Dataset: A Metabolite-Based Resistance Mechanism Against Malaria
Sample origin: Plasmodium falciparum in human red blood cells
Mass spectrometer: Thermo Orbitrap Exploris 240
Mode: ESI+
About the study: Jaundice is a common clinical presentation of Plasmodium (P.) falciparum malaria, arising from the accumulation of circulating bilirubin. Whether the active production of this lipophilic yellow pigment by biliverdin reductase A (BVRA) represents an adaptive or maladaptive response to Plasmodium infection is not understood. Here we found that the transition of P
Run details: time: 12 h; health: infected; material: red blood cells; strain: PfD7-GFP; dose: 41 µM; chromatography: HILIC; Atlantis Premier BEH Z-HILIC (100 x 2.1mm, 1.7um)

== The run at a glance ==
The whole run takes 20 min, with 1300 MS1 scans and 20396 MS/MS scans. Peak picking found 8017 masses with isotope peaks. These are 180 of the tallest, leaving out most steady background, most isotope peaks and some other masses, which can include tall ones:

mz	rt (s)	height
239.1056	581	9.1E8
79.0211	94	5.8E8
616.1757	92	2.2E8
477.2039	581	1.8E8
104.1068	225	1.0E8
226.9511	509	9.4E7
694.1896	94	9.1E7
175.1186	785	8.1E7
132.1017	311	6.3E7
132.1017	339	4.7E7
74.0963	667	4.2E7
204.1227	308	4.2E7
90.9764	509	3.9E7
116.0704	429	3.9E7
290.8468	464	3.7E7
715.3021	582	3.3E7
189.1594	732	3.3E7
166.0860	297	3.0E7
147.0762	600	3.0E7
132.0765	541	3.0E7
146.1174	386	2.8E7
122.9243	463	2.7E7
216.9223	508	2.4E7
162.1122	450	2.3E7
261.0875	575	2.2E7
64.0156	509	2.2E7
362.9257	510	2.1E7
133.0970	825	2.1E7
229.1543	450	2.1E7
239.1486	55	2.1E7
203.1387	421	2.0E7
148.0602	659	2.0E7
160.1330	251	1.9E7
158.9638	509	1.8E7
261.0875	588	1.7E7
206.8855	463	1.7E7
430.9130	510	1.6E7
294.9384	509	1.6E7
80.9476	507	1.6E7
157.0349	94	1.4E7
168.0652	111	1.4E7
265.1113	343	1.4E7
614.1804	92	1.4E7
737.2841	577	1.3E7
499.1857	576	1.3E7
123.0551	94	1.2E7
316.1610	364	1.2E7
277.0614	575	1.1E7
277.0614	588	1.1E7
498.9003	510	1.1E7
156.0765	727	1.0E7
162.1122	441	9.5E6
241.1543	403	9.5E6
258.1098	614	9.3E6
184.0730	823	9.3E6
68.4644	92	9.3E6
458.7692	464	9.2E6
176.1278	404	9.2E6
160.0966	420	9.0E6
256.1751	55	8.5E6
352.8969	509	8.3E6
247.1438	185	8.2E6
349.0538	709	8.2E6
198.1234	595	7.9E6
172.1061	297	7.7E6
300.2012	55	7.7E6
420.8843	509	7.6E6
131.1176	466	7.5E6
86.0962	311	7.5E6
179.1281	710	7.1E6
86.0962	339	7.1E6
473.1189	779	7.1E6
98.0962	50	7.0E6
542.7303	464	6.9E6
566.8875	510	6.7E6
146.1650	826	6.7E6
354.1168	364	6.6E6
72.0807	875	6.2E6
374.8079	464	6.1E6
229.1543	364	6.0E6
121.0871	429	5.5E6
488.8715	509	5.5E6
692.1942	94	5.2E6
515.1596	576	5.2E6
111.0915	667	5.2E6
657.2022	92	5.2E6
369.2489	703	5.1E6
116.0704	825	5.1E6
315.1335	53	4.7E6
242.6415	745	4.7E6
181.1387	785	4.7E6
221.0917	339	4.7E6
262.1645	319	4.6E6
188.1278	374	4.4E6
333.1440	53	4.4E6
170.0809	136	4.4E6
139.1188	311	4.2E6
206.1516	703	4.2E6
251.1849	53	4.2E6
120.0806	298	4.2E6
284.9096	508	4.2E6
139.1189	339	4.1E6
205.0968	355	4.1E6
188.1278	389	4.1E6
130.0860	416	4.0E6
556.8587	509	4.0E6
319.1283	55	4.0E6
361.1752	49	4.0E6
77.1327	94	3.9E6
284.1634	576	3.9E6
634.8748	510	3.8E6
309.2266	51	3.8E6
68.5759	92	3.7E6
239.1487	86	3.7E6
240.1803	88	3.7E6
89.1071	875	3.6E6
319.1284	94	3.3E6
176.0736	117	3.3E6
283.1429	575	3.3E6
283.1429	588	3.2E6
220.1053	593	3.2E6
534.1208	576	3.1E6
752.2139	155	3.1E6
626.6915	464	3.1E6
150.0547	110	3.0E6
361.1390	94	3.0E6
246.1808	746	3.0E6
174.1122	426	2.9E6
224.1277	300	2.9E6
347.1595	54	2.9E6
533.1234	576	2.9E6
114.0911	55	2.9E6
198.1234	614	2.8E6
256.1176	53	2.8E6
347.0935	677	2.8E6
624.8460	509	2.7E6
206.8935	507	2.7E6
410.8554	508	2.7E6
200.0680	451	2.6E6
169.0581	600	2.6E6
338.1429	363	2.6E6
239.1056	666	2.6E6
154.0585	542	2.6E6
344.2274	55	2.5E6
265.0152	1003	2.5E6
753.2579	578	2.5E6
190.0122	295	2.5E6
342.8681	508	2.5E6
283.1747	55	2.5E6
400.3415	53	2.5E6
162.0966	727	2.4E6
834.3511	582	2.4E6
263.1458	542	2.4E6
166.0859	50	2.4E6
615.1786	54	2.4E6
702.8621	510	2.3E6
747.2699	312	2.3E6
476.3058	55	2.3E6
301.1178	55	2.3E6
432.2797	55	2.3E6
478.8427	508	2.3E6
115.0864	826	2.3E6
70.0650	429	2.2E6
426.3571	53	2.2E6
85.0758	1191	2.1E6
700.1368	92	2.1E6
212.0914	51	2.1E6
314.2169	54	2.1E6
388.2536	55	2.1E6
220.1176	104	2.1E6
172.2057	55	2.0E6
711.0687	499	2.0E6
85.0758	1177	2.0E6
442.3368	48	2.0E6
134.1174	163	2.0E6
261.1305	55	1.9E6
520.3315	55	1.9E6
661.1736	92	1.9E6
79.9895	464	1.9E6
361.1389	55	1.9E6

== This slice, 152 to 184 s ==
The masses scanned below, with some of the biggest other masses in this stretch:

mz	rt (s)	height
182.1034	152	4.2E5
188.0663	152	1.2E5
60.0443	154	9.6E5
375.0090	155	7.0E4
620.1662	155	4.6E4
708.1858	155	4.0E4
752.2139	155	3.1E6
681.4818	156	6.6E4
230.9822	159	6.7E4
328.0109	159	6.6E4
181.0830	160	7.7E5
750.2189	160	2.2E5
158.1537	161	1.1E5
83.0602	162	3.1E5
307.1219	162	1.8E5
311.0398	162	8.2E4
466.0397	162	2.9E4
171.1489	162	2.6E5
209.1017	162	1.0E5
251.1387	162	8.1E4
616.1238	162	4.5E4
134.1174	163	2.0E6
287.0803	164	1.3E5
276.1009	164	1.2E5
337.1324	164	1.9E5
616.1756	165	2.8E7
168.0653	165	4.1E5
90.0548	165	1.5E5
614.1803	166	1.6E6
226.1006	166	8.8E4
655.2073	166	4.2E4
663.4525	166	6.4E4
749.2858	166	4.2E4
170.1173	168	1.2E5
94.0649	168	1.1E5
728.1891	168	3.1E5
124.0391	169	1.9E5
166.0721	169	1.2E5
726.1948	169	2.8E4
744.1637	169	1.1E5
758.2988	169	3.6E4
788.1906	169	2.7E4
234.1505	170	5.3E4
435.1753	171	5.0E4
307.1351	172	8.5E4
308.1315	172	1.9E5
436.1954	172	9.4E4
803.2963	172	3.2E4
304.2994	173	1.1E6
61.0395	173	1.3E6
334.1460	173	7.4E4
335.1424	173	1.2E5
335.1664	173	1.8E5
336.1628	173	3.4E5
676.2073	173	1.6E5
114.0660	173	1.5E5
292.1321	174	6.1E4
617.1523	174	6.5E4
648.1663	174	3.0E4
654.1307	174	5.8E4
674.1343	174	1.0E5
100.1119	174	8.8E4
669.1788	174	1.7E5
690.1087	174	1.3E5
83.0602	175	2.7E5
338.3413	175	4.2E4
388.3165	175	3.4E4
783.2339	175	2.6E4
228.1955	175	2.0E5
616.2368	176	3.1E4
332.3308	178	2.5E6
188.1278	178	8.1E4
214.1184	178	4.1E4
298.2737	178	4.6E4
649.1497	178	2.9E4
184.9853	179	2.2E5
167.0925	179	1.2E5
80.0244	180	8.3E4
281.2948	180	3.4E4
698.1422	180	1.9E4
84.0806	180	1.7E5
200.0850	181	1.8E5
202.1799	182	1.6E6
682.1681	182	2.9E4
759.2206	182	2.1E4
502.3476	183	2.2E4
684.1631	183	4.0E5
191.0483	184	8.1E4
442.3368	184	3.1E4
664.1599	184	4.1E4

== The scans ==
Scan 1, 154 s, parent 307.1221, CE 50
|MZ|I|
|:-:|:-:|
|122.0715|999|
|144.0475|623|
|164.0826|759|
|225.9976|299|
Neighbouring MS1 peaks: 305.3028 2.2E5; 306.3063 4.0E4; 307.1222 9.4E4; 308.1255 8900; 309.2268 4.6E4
Likely formula C14H19N4O2S ([M]+, ion C14H19N4O2S+). (p = 0.98).
Peaks: 122.0715: C6H8N3+ (C8H11NO2S lost); 144.0475: C6H10NOS+ (C8H9N3O lost); 164.0826: C8H10N3O+ (C6H9NOS lost)
Chance of each structure for C14H19N4O2S [M]+: 20% CC(=O)Nc1nc(C)ncc1C[n+]1csc(CCO)c1C (in silico); 9% CC(=O)OCCc1sc[n+](Cc2cnc(C)nc2N)c1C; 3% CC(=O)Nc1ccc(C[n+]2csc(CCO)c2C)c(N)n1; 68% not listed

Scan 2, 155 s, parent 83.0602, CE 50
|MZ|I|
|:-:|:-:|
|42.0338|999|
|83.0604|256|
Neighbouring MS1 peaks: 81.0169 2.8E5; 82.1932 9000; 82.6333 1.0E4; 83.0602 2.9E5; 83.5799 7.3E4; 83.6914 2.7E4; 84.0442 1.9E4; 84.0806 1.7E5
Ion formula C4H7N2+; adduct and structure open. (p = 1.00).
Peaks: 42.0338: C2H4N+ (C2H3N lost); 83.0604: C4H7N2+ (precursor)

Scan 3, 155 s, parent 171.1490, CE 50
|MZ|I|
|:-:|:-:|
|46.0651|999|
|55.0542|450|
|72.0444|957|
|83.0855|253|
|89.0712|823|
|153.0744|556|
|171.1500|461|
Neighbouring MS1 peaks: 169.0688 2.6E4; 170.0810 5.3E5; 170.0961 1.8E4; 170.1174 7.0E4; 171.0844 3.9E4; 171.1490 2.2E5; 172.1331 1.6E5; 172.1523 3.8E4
[M+H]+ of C9H18N2O: 3-Cyclohexyl-1,1-dimethylurea, CN(C)C(=O)NC1CCCCC1. (p = 0.91). Class: Organic carbonic acids and derivatives.
Peaks: 46.0651: C2H8N+ (C7H11NO lost); 55.0542: C4H7+ (C5H12N2O lost); 72.0444: C3H6NO+ (C6H13N lost); 83.0855: C6H11+ (C3H8N2O lost); 89.0712: C3H9N2O+ (C6H10 lost); 171.1500: C9H19N2O+ (precursor)
Chance of each structure for C9H18N2O [M+H]+: 91% 3-Cyclohexyl-1,1-dimethylurea, CN(C)C(=O)NC1CCCCC1; 9% not listed

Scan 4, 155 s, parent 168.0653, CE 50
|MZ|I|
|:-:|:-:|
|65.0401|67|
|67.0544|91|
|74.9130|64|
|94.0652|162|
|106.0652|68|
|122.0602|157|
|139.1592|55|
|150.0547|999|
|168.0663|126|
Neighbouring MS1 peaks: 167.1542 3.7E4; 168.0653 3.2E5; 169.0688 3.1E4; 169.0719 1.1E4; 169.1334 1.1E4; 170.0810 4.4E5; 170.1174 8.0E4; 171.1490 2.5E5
Likely formula C8H9NO3 ([M+H]+, ion C8H10NO3+). (p = 1.00). Class: Pyridines and derivatives.
Peaks: 67.0544: C5H7+ (C3H3NO3 lost); 94.0652: C6H8N+ (C2H2O3 lost); 106.0652: C7H8N+ (CH2O3 lost); 122.0602: C7H8NO+ (CH2O2 lost); 150.0547: C8H8NO2+ (H2O lost); 168.0663: C8H10NO3+ (precursor)
Chance of each structure for C8H9NO3 [M+H]+: 15% Pyridoxal, Cc1ncc(CO)c(C=O)c1O; 85% not listed

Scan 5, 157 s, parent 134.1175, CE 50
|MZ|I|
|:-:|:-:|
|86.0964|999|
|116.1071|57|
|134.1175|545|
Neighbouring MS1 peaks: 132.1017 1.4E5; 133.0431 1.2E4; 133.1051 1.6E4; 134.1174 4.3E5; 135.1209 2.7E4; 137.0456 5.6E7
Ion formula C6H16NO2+; adduct and structure open. (p = 1.00). Class: Organonitrogen compounds.
Peaks: 86.0964: C5H12N+ (CH4O2 lost); 116.1071: C6H14NO+ (H2O lost); 134.1175: C6H16NO2+ (precursor)

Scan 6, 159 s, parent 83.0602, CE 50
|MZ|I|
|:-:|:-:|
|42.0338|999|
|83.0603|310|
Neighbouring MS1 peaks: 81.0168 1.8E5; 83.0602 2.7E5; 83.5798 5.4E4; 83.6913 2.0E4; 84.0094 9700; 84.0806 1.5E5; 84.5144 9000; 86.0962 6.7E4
Ion formula C4H7N2+; adduct and structure open. (p = 1.00).
Peaks: 42.0338: C2H4N+ (C2H3N lost); 83.0603: C4H7N2+ (precursor)

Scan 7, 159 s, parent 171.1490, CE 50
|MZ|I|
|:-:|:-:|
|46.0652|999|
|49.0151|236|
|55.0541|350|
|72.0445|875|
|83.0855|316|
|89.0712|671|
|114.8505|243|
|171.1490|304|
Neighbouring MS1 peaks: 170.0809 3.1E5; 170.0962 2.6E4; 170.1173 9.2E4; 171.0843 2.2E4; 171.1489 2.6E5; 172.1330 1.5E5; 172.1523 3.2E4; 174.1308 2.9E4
[M+H]+ of C9H18N2O: 3-Cyclohexyl-1,1-dimethylurea, CN(C)C(=O)NC1CCCCC1. (p = 0.92).
Peaks: 46.0652: C2H8N+ (C7H11NO lost); 55.0541: C4H7+ (C5H12N2O lost); 72.0445: C3H6NO+ (C6H13N lost); 83.0855: C6H11+ (C3H8N2O lost); 89.0712: C3H9N2O+ (C6H10 lost); 171.1490: C9H19N2O+ (precursor)
Chance of each structure for C9H18N2O [M+H]+: 92% 3-Cyclohexyl-1,1-dimethylurea, CN(C)C(=O)NC1CCCCC1; 8% not listed

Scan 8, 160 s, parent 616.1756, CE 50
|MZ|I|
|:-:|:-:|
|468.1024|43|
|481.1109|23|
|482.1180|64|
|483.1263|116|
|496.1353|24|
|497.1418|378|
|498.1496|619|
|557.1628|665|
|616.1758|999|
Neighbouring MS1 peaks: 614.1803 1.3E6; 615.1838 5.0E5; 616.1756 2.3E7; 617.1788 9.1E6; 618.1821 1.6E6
Candidate ion formulas, none certain: C28H30N3O13+ 0.08.

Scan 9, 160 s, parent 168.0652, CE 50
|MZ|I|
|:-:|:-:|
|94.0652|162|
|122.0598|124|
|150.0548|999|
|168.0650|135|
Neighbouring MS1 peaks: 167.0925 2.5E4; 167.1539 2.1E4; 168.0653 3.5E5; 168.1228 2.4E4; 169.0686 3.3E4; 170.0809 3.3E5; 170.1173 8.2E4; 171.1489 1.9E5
Likely formula C8H9NO3 ([M+H]+, ion C8H10NO3+). (p = 1.00). Class: Pyridines and derivatives.
Peaks: 94.0652: C6H8N+ (C2H2O3 lost); 122.0598: C7H8NO+ (CH2O2 lost); 150.0548: C8H8NO2+ (H2O lost); 168.0650: C8H10NO3+ (precursor)
Chance of each structure for C8H9NO3 [M+H]+: 15% Pyridoxal, Cc1ncc(CO)c(C=O)c1O; 85% not listed

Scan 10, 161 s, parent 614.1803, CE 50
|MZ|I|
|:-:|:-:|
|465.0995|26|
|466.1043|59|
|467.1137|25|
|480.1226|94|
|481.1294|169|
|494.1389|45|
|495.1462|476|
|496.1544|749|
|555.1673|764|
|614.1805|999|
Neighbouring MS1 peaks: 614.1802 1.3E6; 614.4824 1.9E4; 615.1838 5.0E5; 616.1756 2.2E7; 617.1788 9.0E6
Not annotated.

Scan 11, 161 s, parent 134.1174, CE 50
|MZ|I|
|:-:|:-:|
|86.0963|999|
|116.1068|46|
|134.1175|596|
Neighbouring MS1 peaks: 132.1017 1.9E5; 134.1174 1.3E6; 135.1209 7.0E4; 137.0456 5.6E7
Ion formula C6H16NO2+; adduct and structure open. (p = 1.00).
Peaks: 86.0963: C5H12N+ (CH4O2 lost); 116.1068: C6H14NO+ (H2O lost); 134.1175: C6H16NO2+ (precursor)

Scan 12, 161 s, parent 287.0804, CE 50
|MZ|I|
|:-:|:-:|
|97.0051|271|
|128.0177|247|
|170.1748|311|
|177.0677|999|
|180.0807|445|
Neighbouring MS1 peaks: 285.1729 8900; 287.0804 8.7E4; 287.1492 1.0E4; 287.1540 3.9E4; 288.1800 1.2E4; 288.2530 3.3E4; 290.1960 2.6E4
Tentatively CCC1(COP(C)(=O)OC)COP(C)(=O)OC1 (C9H20O6P2, [M+H]+). A better scan would help confirm this. (p = 0.66).
Peaks: 97.0051: CH6O3P+ (C8H15O3P lost); 177.0677: C7H14O3P+ (C2H7O3P lost)
Chance of each structure for C9H20O6P2 [M+H]+: 66% CCC1(COP(C)(=O)OC)COP(C)(=O)OC1; 34% not listed

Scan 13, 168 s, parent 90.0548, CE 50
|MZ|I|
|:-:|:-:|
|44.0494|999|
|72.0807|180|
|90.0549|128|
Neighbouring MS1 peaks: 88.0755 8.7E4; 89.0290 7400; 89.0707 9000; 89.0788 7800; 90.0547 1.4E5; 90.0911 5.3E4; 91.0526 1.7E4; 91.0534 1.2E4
Tentatively Alanine, CC(N)C(=O)O (C3H7NO2, [M+H]+). (p = 0.51). Class: Carboxylic acids and derivatives.
Peaks: 44.0494: C2H6N+ (CH2O2 lost); 90.0549: C3H8NO2+ (precursor)
Chance of each structure for C3H7NO2 [M+H]+: 51% Alanine, CC(N)C(=O)O; 13% Sarcosine, CNCC(=O)O; 36% not listed

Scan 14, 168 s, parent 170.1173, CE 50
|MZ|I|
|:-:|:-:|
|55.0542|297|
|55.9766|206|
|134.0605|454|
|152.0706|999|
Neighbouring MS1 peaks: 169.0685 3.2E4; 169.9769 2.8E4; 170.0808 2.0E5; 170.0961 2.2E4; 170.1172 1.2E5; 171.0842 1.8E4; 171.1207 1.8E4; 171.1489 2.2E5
Ion formula C9H16NO2+; adduct and structure open. A better scan would help confirm this. Much of the strong signal is not assigned to this ion. The spectrum may be mixed.

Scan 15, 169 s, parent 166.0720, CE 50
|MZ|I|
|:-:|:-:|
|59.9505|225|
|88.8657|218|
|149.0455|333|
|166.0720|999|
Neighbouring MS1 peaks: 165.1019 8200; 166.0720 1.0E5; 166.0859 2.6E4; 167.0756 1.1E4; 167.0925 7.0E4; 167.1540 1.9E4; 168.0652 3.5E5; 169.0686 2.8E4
Likely formula C6H7N5O ([M+H]+, ion C6H8N5O+).

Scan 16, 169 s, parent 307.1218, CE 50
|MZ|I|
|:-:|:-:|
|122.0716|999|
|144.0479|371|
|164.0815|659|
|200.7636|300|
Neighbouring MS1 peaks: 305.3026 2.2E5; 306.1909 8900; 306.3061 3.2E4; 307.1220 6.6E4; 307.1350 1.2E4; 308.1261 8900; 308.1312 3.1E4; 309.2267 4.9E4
Best ion formula, uncertain: C14H19N4O2S+. (p = 0.89).
Peaks: 122.0716: C6H8N3+ (C8H11NO2S lost); 144.0479: C6H10NOS+ (C8H9N3O lost); 164.0815: C8H10N3O+ (C6H9NOS lost)
Chance of each structure for C14H19N4O2S [M]+: 28% CC(=O)OCCc1sc[n+](Cc2cnc(C)nc2N)c1C; 8% CC(=O)Nc1ccc(C[n+]2csc(CCO)c2C)c(N)n1; 64% not listed

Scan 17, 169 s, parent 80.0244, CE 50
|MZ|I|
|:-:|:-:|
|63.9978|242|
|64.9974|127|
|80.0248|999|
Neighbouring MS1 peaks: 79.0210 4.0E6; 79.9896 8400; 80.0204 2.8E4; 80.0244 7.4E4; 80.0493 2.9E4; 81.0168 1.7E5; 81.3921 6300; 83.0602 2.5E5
Likely Dimethyl sulfoxide, C[S+](C)[O-] (C2H6OS, [M+H]+). The selected precursor is its M+1 isotope peak. (p = 0.84)

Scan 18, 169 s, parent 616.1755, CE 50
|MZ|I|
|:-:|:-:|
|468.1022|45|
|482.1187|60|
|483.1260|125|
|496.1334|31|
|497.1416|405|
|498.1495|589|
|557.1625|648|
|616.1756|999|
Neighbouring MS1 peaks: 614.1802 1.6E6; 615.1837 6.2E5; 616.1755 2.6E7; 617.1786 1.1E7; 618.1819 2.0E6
Candidate ion formulas, none certain: C28H30N3O13+ 0.09.

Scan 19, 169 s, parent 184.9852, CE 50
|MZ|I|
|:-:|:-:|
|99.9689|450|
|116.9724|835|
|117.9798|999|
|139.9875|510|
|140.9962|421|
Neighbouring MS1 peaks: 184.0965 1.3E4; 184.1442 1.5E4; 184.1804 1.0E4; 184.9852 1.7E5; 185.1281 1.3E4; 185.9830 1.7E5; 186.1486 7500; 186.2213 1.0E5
Likely inorganic or metal-containing ion. (p = 0.65)

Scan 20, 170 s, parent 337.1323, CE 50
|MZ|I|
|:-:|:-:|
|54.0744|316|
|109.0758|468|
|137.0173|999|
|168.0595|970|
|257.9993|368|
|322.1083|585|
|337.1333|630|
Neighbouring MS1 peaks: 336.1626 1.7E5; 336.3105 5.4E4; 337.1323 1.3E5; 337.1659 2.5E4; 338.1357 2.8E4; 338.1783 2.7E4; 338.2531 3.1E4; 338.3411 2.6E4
Best ion formula, uncertain: C15H21N4O3S+. (p = 0.69).
Peaks: 109.0758: C6H9N2+; 137.0173: C6H5N2S+; 168.0595: C7H10N3S+ (C8H11NO3 lost); 322.1083: C14H18N4O3S+•; 337.1333: C15H21N4O3S+ (precursor)

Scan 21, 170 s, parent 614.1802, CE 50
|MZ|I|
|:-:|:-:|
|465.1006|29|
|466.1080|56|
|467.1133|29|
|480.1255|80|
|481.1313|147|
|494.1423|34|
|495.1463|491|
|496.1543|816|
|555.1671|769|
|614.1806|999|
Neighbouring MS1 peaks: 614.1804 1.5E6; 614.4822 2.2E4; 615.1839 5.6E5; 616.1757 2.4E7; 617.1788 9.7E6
Not annotated.

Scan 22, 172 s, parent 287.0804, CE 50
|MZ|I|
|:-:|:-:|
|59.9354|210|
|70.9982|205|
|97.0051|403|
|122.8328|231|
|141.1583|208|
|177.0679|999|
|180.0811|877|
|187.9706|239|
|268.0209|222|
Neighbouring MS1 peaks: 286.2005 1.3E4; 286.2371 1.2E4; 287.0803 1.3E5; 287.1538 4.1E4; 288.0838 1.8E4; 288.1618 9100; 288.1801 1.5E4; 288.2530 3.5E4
Best ion formula, uncertain: C9H21O6P2+. A better scan would help confirm this.

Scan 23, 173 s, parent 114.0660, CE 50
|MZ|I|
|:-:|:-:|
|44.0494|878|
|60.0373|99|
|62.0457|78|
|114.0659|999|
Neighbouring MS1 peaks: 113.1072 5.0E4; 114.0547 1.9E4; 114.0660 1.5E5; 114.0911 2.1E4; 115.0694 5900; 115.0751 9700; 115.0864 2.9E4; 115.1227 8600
Likely formula C4H7N3O ([M+H]+, ion C4H8N3O+). (p = 0.83).
Peaks: 44.0494: C2H6N+ (C2H2N2O lost); 114.0659: C4H8N3O+ (precursor)
Chance of each structure for C4H7N3O [M+H]+: 37% Creatinine, CN1CC(=O)NC1=N; 63% not listed

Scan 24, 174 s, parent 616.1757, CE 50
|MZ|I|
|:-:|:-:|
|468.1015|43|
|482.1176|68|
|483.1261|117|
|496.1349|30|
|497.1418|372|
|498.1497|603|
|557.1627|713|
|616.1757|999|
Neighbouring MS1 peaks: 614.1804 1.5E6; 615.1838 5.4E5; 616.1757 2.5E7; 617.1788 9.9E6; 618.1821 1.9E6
Candidate ion formulas, none certain: C24H36NNaO14P+ 0.33.

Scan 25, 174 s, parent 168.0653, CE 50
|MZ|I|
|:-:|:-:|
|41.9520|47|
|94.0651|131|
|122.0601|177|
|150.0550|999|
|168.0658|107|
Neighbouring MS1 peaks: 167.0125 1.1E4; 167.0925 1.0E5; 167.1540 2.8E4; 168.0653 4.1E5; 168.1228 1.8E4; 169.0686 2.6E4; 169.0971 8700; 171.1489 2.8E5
Likely formula C8H9NO3 ([M+H]+, ion C8H10NO3+). (p = 1.00). Class: Pyridines and derivatives.
Peaks: 94.0651: C6H8N+ (C2H2O3 lost); 122.0601: C7H8NO+ (CH2O2 lost); 150.0550: C8H8NO2+ (H2O lost); 168.0658: C8H10NO3+ (precursor)
Chance of each structure for C8H9NO3 [M+H]+: 15% Pyridoxal, Cc1ncc(CO)c(C=O)c1O; 85% not listed

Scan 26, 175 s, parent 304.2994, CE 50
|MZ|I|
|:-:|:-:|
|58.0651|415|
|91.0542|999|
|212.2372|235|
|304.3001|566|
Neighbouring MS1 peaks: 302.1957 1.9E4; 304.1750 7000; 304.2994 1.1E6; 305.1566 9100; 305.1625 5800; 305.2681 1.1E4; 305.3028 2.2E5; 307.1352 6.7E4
Ion formula C21H38N+; adduct and structure open. (p = 1.00). Class: Benzene and substituted derivatives.
Peaks: 58.0651: C3H8N+; 91.0542: C7H7+; 212.2372: C14H30N+ (C7H8 lost); 304.3001: C21H38N+ (precursor)

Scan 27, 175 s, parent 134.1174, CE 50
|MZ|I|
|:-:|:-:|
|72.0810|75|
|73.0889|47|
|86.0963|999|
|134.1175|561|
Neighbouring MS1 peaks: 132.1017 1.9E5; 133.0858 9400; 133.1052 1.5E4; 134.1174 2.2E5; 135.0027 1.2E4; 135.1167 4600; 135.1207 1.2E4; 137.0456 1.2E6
Ion formula C6H16NO2+; adduct and structure open. (p = 0.99).
Peaks: 72.0810: C4H10N+ (C2H6O2 lost); 86.0963: C5H12N+ (CH4O2 lost); 134.1175: C6H16NO2+ (precursor)

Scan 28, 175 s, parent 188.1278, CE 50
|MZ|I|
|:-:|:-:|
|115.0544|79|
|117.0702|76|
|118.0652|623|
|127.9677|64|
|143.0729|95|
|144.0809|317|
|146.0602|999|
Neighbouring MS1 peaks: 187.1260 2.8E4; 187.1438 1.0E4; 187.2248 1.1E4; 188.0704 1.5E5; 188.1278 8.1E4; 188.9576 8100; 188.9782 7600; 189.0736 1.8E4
Ion formula C9H18NO3+; adduct and structure open. A better scan would help confirm this. Much of the strong signal is not assigned to this ion. The spectrum may be mixed.

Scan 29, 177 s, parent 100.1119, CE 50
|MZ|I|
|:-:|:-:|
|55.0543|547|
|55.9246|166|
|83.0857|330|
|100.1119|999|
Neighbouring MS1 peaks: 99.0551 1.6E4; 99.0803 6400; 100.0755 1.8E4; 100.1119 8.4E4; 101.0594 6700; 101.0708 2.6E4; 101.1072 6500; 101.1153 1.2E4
Ion formula C6H14N+; adduct and structure open. (p = 1.00).
Peaks: 55.0543: C4H7+ (C2H7N lost); 83.0857: C6H11+ (NH3 lost); 100.1119: C6H14N+ (precursor)

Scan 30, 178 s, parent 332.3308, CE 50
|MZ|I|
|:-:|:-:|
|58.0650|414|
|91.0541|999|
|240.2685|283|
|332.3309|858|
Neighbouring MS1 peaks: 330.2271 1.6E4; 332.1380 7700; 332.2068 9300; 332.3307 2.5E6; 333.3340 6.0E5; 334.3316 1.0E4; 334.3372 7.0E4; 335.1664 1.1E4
Benzyl-dimethyl-tetradecylammonium, CCCCCCCCCCCCCC[N+](C)(C)Cc1ccccc1 or a close isomer (C23H42N, [M]+). (p = 0.97). Class: Benzene and substituted derivatives.
Peaks: 58.0650: C3H8N+; 91.0541: C7H7+; 240.2685: C16H34N+ (C7H8 lost); 332.3309: C23H42N+ (precursor)

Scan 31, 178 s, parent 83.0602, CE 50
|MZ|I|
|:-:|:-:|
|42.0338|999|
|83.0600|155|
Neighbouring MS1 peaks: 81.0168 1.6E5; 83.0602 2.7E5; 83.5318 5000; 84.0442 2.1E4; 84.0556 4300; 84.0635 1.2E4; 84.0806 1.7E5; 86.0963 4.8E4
Ion formula C4H7N2+; adduct and structure open. A better scan would help confirm this. (p = 0.98).
Peaks: 42.0338: C2H4N+ (C2H3N lost); 83.0600: C4H7N2+ (precursor)

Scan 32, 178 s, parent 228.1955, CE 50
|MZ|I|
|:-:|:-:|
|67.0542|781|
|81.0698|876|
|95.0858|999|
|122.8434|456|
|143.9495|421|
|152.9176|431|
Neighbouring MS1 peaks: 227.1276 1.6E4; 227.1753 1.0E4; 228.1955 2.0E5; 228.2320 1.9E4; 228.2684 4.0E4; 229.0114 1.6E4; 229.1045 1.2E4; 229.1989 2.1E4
Ion formula C13H26NO2+; adduct and structure open. (p = 1.00).
Peaks: 67.0542: C5H7+ (C8H19NO2 lost); 81.0698: C6H9+ (C7H17NO2 lost); 95.0858: C7H11+ (C6H15NO2 lost)

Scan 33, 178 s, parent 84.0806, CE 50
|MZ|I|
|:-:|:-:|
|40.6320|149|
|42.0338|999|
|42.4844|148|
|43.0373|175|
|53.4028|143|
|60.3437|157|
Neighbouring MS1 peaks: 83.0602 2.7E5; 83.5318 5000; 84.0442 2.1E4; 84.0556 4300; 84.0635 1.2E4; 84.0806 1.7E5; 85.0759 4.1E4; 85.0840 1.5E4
Ion formula C5H10N+; adduct and structure open. Possibly formed in the source. (p = 0.98).
Peaks: 42.0338: C2H4N+ (C3H6 lost)

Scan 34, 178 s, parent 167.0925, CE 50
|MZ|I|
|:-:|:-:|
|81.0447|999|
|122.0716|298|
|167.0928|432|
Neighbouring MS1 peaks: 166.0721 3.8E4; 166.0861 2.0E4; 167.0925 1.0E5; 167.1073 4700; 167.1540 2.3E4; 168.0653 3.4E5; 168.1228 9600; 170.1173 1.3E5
Likely formula C7H10N4O ([M+H]+, ion C7H11N4O+). (p = 0.94).
Peaks: 81.0447: C4H5N2+ (C3H6N2O lost); 122.0716: C6H8N3+ (CH3NO lost); 167.0928: C7H11N4O+ (precursor)
Chance of each structure for C7H10N4O [M+H]+: 38% 4-amino-5-formamidomethyl-2-methylpyrimidine, Cc1ncc(CNC=O)c(N)n1; 4% 3-methyl-7,8-dihydro-4H-imidazo[4,5-d][1,3]diazepin-8-ol, Cn1cnc2c1NC=NCC2O; 58% not listed

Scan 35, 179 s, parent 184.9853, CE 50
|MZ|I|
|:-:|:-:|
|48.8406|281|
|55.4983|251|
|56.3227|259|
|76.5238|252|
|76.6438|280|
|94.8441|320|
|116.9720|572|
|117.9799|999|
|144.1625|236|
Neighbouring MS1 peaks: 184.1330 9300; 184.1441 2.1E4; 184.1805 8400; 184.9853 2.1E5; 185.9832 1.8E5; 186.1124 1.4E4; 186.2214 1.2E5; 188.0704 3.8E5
Likely inorganic or metal-containing ion. A better scan would help confirm this. (p = 0.78)

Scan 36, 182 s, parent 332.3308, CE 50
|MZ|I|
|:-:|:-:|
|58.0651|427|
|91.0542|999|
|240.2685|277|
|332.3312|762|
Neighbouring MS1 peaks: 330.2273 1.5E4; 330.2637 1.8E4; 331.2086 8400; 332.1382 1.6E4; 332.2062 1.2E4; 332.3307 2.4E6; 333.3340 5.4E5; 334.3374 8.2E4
Benzyl-dimethyl-tetradecylammonium, CCCCCCCCCCCCCC[N+](C)(C)Cc1ccccc1 or a close isomer (C23H42N, [M]+). (p = 0.97). Class: Benzene and substituted derivatives.
Peaks: 58.0651: C3H8N+; 91.0542: C7H7+; 240.2685: C16H34N+ (C7H8 lost); 332.3312: C23H42N+ (precursor)

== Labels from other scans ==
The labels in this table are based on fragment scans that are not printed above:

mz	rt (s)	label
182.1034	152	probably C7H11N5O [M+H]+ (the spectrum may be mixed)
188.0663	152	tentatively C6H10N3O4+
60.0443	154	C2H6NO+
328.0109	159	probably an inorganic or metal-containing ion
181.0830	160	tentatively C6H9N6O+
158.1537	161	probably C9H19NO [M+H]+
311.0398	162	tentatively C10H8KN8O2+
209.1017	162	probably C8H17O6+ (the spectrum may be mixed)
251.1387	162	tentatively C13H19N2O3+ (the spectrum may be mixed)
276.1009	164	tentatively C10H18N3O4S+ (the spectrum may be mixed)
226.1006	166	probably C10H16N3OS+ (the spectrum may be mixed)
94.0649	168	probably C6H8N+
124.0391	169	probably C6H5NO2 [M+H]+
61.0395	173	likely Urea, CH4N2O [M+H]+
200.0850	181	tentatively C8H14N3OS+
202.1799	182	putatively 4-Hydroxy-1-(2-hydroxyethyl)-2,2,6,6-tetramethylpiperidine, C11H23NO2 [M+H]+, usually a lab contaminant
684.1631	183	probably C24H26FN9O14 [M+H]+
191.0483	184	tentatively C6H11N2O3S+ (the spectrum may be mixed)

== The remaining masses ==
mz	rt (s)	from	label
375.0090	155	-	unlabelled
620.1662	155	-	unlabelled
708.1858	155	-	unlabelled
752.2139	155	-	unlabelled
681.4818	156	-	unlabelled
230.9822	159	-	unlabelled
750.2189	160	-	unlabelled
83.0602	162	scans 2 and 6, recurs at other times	C4H7N2+ (perhaps background, or a peak's tail)
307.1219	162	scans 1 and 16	probably C14H19N4O2S [M]+
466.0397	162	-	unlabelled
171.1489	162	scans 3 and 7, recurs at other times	3-Cyclohexyl-1,1-dimethylurea, C9H18N2O [M+H]+ (perhaps background, or a peak's tail)
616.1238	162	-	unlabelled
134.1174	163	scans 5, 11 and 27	C6H16NO2+
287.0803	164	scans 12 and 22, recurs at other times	tentatively CCC1(COP(C)(=O)OC)COP(C)(=O)OC1, C9H20O6P2 [M+H]+, usually a lab contaminant (perhaps background, or a peak's tail)
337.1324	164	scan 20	tentatively C15H21N4O3S+
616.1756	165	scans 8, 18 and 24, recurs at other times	unlabelled (perhaps background, or a peak's tail)
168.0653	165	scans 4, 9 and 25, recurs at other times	probably C8H9NO3 [M+H]+ (perhaps background, or a peak's tail)
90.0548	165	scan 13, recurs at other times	tentatively Alanine, C3H7NO2 [M+H]+ (perhaps background, or a peak's tail)
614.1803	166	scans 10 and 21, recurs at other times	unlabelled (perhaps background, or a peak's tail)
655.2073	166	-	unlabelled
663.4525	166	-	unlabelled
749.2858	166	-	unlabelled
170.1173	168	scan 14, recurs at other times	probably C9H16NO2+ (the spectrum may be mixed) (perhaps background, or a peak's tail)
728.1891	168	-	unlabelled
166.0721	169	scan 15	probably C6H7N5O [M+H]+
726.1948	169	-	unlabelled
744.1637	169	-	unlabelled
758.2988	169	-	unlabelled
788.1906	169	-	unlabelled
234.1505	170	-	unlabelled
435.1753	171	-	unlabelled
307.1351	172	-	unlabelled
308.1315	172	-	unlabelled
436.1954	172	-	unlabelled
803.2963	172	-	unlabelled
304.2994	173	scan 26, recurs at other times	C21H38N+ (perhaps background, or a peak's tail)
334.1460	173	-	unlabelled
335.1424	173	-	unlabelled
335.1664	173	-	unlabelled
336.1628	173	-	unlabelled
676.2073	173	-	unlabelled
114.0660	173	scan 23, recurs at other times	probably C4H7N3O [M+H]+ (perhaps background, or a peak's tail)
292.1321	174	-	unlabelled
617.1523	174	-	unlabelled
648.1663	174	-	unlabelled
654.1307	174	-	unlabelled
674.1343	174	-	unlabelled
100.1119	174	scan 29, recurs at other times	C6H14N+ (perhaps background, or a peak's tail)
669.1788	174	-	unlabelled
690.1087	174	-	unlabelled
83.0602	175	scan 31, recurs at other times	probably C4H7N2+ (perhaps background, or a peak's tail)
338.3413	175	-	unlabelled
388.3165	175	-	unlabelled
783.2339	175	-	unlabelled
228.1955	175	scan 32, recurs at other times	C13H26NO2+ (perhaps background, or a peak's tail)
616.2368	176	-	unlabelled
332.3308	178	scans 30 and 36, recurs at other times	Benzyl-dimethyl-tetradecylammonium or an isomer, C23H42N [M]+, usually a lab contaminant (perhaps background, or a peak's tail)
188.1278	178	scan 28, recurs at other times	probably C9H18NO3+ (the spectrum may be mixed) (perhaps background, or a peak's tail)
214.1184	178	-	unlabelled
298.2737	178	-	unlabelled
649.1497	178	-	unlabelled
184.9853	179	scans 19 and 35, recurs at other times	probably an inorganic or metal-containing ion (perhaps background, or a peak's tail)
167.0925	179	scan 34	probably C7H10N4O [M+H]+
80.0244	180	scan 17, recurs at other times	perhaps an isotope peak of C2H7OS+ (perhaps background, or a peak's tail)
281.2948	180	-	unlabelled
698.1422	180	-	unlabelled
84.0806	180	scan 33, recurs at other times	C5H10N+ (perhaps background, or a peak's tail)
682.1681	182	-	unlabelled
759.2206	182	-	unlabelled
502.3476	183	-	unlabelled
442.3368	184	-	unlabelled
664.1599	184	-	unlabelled